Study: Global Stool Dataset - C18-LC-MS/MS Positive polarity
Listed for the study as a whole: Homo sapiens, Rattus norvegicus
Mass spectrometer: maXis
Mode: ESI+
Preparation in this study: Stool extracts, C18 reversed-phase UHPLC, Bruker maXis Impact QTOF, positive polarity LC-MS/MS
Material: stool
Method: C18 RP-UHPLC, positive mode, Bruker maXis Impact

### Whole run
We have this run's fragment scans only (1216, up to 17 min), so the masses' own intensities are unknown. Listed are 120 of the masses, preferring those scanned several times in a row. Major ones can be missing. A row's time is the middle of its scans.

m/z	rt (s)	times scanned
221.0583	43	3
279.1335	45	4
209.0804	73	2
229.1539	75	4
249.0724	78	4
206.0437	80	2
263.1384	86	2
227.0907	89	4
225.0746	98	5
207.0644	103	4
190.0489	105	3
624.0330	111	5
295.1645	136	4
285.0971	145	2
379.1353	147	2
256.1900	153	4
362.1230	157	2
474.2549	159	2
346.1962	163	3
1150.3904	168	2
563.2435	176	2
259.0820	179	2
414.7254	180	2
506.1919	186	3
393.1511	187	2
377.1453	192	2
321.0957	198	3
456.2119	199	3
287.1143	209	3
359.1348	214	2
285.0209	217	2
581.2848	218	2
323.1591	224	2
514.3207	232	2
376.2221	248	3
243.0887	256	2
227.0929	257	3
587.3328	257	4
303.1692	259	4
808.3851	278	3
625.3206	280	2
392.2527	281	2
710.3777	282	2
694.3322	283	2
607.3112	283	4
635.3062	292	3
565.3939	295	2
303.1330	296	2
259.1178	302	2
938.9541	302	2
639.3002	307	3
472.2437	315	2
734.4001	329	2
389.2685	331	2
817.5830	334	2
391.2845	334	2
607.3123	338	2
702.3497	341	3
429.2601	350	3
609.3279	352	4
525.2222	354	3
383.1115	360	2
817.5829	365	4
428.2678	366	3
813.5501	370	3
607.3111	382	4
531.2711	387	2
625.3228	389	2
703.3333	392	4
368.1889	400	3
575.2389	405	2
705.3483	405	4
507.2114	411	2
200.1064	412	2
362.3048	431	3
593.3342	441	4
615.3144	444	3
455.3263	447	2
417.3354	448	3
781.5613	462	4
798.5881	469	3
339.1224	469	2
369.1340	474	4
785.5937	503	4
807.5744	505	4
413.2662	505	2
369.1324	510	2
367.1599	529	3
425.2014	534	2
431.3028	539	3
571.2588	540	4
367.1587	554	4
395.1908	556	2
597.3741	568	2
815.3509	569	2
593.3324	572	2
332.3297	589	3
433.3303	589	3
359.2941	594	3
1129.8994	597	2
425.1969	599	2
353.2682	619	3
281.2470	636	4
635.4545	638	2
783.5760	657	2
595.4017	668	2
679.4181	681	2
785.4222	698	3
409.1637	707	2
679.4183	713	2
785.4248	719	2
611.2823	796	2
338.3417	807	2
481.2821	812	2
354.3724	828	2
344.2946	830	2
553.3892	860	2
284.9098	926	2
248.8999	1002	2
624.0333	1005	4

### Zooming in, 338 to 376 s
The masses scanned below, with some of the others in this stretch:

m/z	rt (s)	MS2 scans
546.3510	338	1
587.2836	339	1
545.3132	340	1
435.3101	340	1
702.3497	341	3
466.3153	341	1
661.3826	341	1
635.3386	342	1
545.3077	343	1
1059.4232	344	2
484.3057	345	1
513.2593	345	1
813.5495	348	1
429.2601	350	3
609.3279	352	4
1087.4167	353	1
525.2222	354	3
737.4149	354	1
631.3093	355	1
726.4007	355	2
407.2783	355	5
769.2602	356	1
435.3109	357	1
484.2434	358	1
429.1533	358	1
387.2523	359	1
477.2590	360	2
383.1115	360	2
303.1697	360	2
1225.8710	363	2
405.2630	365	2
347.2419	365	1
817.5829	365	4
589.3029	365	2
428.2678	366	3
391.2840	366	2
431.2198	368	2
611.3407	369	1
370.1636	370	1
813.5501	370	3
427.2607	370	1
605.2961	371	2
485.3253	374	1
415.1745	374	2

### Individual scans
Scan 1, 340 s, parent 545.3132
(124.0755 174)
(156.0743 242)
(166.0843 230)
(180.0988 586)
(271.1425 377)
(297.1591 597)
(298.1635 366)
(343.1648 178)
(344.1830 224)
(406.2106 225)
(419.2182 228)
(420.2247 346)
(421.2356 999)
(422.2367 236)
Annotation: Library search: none. Formula: undetermined. By mass alone: 124.0755 C7H10NO+.

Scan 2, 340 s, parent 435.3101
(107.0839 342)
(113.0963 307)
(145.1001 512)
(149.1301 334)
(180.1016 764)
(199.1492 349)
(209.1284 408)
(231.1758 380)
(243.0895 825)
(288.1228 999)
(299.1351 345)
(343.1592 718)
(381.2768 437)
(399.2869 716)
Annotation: Best ion formula, uncertain: C26H43O5+. Some main peaks are unassigned, so the spectrum may be mixed.

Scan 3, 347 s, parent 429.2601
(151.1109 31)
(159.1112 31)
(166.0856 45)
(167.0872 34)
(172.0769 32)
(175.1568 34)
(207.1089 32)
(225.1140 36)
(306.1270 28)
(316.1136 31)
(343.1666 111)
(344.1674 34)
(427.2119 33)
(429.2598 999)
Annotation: Best ion formula, uncertain: C24H38NaO5+. This ion alone may not settle the call.

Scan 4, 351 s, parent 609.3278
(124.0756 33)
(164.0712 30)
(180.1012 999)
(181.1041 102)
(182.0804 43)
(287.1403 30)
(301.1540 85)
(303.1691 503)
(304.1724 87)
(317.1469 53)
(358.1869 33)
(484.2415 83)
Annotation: Likely formula C33H44N4O7 ([M+H]+, ion C33H45N4O7+). Class: Tetrapyrroles and derivatives.
Fragment ions: 484.2415: C26H34N3O6+ | 317.1469: C17H21N2O4+ | 303.1691: C17H23N2O3+ | 301.1540: C17H21N2O3+ | 182.0804: C9H12NO3+ | 180.1012: C10H14NO2+

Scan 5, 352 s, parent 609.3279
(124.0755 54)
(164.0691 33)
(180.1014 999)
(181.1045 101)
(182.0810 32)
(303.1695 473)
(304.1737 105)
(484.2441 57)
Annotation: Likely formula C33H44N4O7 ([M+H]+, ion C33H45N4O7+).
Fragment ions: 303.1695: C17H23N2O3+ | 180.1014: C10H14NO2+ | 124.0755: C7H10NO+

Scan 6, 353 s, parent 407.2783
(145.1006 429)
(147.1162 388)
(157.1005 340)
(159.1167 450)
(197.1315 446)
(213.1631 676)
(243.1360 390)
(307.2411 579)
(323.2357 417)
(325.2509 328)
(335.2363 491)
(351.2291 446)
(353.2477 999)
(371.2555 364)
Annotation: Ion formula C24H39O5+; adduct and structure open. Class: Steroids and steroid derivatives.
Fragment ions: 371.2555: C24H35O3+ | 335.2363: C24H31O+ | 325.2509: C23H33O+ | 323.2357: C23H31O+ | 307.2411: C23H31+ | 213.1631: C16H21+ | 197.1315: C15H17+ | 159.1167: C12H15+ | 157.1005: C12H13+ | 147.1162: C11H15+ | 145.1006: C11H13+

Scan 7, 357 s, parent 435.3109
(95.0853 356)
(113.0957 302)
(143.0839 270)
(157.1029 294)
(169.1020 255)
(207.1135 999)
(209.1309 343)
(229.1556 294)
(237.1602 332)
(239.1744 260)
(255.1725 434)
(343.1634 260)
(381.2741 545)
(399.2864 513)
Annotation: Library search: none. Formula: undetermined. By mass alone: 113.0957 C7H13O+, 95.0853 C7H11+.

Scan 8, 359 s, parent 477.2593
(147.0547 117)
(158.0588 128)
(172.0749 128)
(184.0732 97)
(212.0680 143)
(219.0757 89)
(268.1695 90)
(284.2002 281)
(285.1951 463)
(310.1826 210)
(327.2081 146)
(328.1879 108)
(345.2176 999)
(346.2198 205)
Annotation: Likely formula C25H36N2O7 ([M+H]+, ion C25H37N2O7+).

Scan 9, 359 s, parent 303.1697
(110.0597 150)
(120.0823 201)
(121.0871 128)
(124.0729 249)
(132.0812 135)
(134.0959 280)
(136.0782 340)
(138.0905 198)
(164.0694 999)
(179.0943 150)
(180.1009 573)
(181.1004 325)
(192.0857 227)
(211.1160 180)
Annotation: Likely formula C17H22N2O3 ([M+H]+, ion C17H23N2O3+).

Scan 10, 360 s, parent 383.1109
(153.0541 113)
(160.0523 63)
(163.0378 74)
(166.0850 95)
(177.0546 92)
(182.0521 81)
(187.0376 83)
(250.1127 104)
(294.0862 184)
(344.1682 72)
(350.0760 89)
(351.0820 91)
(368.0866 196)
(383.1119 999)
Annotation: Best ion formula, uncertain: C21H19O7+. This scan alone may not settle the call.

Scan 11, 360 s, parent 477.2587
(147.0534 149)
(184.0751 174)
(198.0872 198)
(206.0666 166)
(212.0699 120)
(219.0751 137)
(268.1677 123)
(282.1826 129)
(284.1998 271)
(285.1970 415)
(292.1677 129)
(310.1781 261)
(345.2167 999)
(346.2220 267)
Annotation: Likely formula C25H36N2O7 ([M+H]+, ion C25H37N2O7+).
Fragment ions: 345.2167: C20H29N2O3+ | 310.1781: C20H24NO2+ | 284.1998: C19H26NO+ | 282.1826: C19H24NO+ | 268.1677: C18H22NO+ | 219.0751: C11H11N2O3+ | 212.0699: C13H10NO2+ | 198.0872: C10H14O4+• | 184.0751: C12H10NO+

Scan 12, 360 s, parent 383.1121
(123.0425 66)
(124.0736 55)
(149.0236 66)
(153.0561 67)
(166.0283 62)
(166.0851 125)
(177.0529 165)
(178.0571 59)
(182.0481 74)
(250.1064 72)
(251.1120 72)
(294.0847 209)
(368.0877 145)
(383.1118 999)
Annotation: Best ion formula, uncertain: C21H19O7+. This scan alone may not settle the call.

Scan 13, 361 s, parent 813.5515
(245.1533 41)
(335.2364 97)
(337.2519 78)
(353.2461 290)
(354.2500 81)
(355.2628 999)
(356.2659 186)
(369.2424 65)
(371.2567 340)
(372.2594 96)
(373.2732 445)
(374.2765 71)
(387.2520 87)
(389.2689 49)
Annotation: Best ion formula, uncertain: C48H77O10+. This scan alone may not settle the call.
Fragment ions: 387.2520: C24H35O4+ | 373.2732: C24H37O3+ | 371.2567: C24H35O3+ | 369.2424: C24H33O3+ | 355.2628: C24H35O2+ | 353.2461: C24H33O2+ | 337.2519: C24H33O+ | 335.2364: C24H31O+ | 245.1533: C16H21O2+

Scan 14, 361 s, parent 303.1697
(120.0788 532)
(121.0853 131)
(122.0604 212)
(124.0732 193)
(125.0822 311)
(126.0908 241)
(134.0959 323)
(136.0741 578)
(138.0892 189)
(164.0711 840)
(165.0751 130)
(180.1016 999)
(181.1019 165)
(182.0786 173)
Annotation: Likely formula C17H22N2O3 ([M+H]+, ion C17H23N2O3+). This scan alone may not settle the call.
Fragment ions: 180.1016: C10H14NO2+ | 136.0741: C8H10NO+ | 134.0959: C9H12N+ | 126.0908: C7H12NO+ | 122.0604: C7H8NO+ | 121.0853: C5H13O3+

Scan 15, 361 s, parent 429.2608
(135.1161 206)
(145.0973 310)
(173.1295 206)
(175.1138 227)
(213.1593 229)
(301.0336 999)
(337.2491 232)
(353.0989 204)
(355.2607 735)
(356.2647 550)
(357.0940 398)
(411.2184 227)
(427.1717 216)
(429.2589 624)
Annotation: Ion formula C24H38NaO5+; adduct and structure open. This scan alone may not settle the call.

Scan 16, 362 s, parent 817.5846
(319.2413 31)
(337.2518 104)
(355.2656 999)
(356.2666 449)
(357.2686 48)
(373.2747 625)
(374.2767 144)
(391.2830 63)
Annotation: Ion formula C48H81O10+; adduct and structure open. This scan alone may not settle the call.

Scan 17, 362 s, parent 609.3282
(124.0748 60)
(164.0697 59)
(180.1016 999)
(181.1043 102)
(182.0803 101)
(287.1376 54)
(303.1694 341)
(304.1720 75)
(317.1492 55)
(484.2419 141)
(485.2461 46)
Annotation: Likely formula C33H44N4O7 ([M+H]+, ion C33H45N4O7+). Class: Tetrapyrroles and derivatives.
Fragment ions: 484.2419: C26H34N3O6+ | 317.1492: C17H21N2O4+ | 303.1694: C17H23N2O3+ | 287.1376: C16H19N2O3+ | 182.0803: C9H12NO3+ | 180.1016: C10H14NO2+ | 164.0697: C9H10NO2+ | 124.0748: C7H10NO+

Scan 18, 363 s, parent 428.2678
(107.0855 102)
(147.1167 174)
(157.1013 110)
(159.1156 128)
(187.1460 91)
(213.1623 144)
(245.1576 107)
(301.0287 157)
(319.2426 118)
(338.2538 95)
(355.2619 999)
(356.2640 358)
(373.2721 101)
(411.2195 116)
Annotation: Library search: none. Formula: undetermined. By mass alone: 159.1156 C12H15+, 147.1167 C11H15+, 107.0855 C8H11+.

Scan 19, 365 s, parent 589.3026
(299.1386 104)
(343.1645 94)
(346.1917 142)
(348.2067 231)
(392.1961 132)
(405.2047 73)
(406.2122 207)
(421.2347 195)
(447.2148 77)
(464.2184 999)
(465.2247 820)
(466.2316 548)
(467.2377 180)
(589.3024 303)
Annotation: Likely formula C33H40N4O6 ([M+H]+, ion C33H41N4O6+). Class: Tetrapyrroles and derivatives.
Possible structures for C33H40N4O6 [M+H]+ (probability): CC=C1C(=CC2=NC(=Cc3[nH]c(CC4NC(=O)C(CC)=C4C)c(C)c3CCC(=O)O)C(CCC(=O)O)=C2C)NC(=O)C1C (in silico): 13% | other: 87%
Fragment ions: 589.3024: C33H41N4O6+ precursor | 466.2316: C26H32N3O5+ | 465.2247: C28H33O6+ | 464.2184: C31H30NO3+ | 447.2148: C28H31O5+ | 405.2047: C26H29O4+ | 392.1961: C23H26N3O3+ | 346.1917: C24H26O2+• | 343.1645: C19H23N2O4+ | 299.1386: C17H19N2O3+

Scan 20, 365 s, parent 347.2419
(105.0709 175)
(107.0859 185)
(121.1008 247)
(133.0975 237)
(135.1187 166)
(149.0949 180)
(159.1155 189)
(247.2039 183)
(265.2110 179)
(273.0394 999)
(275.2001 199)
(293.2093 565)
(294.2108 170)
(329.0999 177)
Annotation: Best ion formula, uncertain: C18H35O6+. Some main peaks are unassigned, so the spectrum may be mixed.

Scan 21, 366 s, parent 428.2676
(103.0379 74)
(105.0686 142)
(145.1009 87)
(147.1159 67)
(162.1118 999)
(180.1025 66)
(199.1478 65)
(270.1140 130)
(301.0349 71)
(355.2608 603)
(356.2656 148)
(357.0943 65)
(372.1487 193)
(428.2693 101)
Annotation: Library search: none. Formula: undetermined. By mass alone: 162.1118 C7H16NO3+, 147.1159 C11H15+, 145.1009 C11H13+, 105.0686 C8H9+, 103.0379 C4H7O3+.

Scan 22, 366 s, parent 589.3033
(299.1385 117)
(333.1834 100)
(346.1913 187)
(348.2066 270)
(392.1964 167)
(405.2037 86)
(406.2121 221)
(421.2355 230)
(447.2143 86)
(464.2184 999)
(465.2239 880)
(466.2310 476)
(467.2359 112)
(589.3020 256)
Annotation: Likely formula C33H40N4O6 ([M+H]+, ion C33H41N4O6+). Class: Tetrapyrroles and derivatives.
Possible structures for C33H40N4O6 [M+H]+ (probability): CC=C1C(=CC2=NC(=Cc3[nH]c(CC4NC(=O)C(CC)=C4C)c(C)c3CCC(=O)O)C(CCC(=O)O)=C2C)NC(=O)C1C (in silico): 13% | other: 87%
Fragment ions: 589.3020: C33H41N4O6+ precursor | 466.2310: C26H32N3O5+ | 465.2239: C28H33O6+ | 464.2184: C31H30NO3+ | 447.2143: C28H31O5+ | 405.2037: C26H29O4+ | 333.1834: C23H25O2+ | 299.1385: C17H19N2O3+

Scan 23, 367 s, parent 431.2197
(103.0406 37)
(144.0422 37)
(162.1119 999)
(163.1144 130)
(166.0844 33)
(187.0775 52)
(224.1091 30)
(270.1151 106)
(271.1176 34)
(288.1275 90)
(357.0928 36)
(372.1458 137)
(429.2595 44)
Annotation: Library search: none. Formula: undetermined. Precursor loses C3H9N to 372.1458. By mass alone: 162.1119 C7H16NO3+.

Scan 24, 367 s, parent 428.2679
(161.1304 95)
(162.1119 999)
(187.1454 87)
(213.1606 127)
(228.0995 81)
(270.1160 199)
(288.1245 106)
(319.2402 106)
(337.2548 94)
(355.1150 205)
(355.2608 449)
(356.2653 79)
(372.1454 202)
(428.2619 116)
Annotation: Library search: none. Formula: undetermined. By mass alone: 162.1119 C7H16NO3+.

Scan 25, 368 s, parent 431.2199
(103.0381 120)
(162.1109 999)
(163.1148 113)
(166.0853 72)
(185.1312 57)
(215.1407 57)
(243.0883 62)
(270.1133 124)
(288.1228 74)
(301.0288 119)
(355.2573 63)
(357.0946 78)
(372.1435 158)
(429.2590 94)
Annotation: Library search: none. Formula: undetermined. By mass alone: 103.0381 C4H7O3+.

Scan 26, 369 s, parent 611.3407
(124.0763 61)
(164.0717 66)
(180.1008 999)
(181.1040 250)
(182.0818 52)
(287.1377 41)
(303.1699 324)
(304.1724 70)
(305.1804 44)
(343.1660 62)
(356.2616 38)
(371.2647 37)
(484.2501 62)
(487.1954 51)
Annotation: Likely formula C33H46N4O7 ([M+H]+, ion C33H47N4O7+). Class: Tetrapyrroles and derivatives.
Fragment ions: 305.1804: C12H25N4O5+ | 303.1699: C17H23N2O3+ | 287.1377: C16H19N2O3+ | 180.1008: C10H14NO2+

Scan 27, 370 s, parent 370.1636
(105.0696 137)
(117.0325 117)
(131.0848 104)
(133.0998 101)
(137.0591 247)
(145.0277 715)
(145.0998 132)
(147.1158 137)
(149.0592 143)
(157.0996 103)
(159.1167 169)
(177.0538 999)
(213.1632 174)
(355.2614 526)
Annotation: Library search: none. Formula: undetermined. By mass alone: 159.1167 C12H15+, 147.1158 C11H15+, 145.0998 C11H13+, 133.0998 C10H13+, 131.0848 C10H11+, 105.0696 C8H9+.

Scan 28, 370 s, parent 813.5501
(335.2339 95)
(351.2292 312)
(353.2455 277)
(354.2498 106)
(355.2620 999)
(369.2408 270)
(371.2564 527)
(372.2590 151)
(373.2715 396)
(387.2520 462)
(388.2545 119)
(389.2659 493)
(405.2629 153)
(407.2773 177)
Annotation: Best ion formula, uncertain: C48H77O10+.
Fragment ions: 407.2773: C24H39O5+ | 405.2629: C24H37O5+ | 389.2659: C24H37O4+ | 387.2520: C24H35O4+ | 373.2715: C24H37O3+ | 371.2564: C24H35O3+ | 369.2408: C24H33O3+ | 355.2620: C24H35O2+ | 353.2455: C24H33O2+ | 351.2292: C24H31O2+ | 335.2339: C24H31O+

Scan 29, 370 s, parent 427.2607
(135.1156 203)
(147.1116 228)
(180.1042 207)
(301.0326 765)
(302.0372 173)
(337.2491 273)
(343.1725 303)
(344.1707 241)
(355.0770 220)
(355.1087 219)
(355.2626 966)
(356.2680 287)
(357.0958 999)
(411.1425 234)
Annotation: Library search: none. Formula: undetermined. By mass alone: 147.1116 C6H15N2O2+, 135.1156 C10H15+.

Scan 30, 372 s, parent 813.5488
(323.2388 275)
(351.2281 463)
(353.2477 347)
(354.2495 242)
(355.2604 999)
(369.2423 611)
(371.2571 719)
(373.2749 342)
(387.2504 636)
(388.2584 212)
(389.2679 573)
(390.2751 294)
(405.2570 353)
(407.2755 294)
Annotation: Best ion formula, uncertain: C48H77O10+. This scan alone may not settle the call.
Fragment ions: 407.2755: C24H39O5+ | 405.2570: C31H33+ | 390.2751: C24H38O4+• | 389.2679: C24H37O4+ | 388.2584: C24H36O4+• | 387.2504: C24H35O4+ | 371.2571: C24H35O3+ | 369.2423: C24H33O3+ | 355.2604: C24H35O2+

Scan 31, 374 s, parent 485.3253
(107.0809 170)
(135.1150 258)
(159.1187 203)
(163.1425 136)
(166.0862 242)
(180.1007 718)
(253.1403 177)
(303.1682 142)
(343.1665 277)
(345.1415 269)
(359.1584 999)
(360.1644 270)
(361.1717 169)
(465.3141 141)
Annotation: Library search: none. Formula: undetermined. By mass alone: 166.0862 C9H12NO2+, 107.0809 C3H11N2O2+.

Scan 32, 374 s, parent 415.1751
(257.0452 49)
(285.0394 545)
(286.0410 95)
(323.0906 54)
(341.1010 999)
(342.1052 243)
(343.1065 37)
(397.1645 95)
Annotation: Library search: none. Candidate ion formulas, none certain: C24H23N4O3+ 0.08.

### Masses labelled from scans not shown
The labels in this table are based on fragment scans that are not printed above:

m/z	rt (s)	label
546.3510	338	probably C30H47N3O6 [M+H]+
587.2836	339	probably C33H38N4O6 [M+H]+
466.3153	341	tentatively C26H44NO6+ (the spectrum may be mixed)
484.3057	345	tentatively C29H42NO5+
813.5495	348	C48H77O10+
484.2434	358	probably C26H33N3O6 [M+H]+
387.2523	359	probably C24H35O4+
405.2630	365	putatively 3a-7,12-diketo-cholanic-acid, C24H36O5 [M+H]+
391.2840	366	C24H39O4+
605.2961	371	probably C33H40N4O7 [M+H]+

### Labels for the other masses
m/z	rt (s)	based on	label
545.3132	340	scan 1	no label
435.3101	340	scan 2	tentatively C26H43O5+ (the spectrum may be mixed)
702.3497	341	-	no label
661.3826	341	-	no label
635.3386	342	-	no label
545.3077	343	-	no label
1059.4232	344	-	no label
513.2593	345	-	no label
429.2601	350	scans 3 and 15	tentatively C24H38NaO5+
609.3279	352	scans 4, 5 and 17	probably C33H44N4O7 [M+H]+
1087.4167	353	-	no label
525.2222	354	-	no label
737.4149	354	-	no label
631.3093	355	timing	probably [M+Na]+ of the molecule that gives 609.3279 (C33H44N4O7)
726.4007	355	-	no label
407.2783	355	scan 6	C24H39O5+
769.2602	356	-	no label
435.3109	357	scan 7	no label
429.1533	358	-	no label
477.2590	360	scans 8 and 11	probably C25H36N2O7 [M+H]+
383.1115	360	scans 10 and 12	tentatively C21H19O7+
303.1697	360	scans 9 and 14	probably C17H22N2O3 [M+H]+
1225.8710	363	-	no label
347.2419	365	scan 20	tentatively C18H35O6+ (the spectrum may be mixed)
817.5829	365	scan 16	probably C48H81O10+
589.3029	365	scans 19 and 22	probably C33H40N4O6 [M+H]+
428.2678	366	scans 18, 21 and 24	no label
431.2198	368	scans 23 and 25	no label
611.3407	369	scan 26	probably C33H46N4O7 [M+H]+
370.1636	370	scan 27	no label
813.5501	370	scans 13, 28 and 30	tentatively C48H77O10+
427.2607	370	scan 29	no label
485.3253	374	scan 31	no label
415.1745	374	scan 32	no label

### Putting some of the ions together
- At 352 s, 2 masses probably come from one molecule, C33H44N4O7: 609.3279 [M+H]+ and 631.3093 [M+Na]+.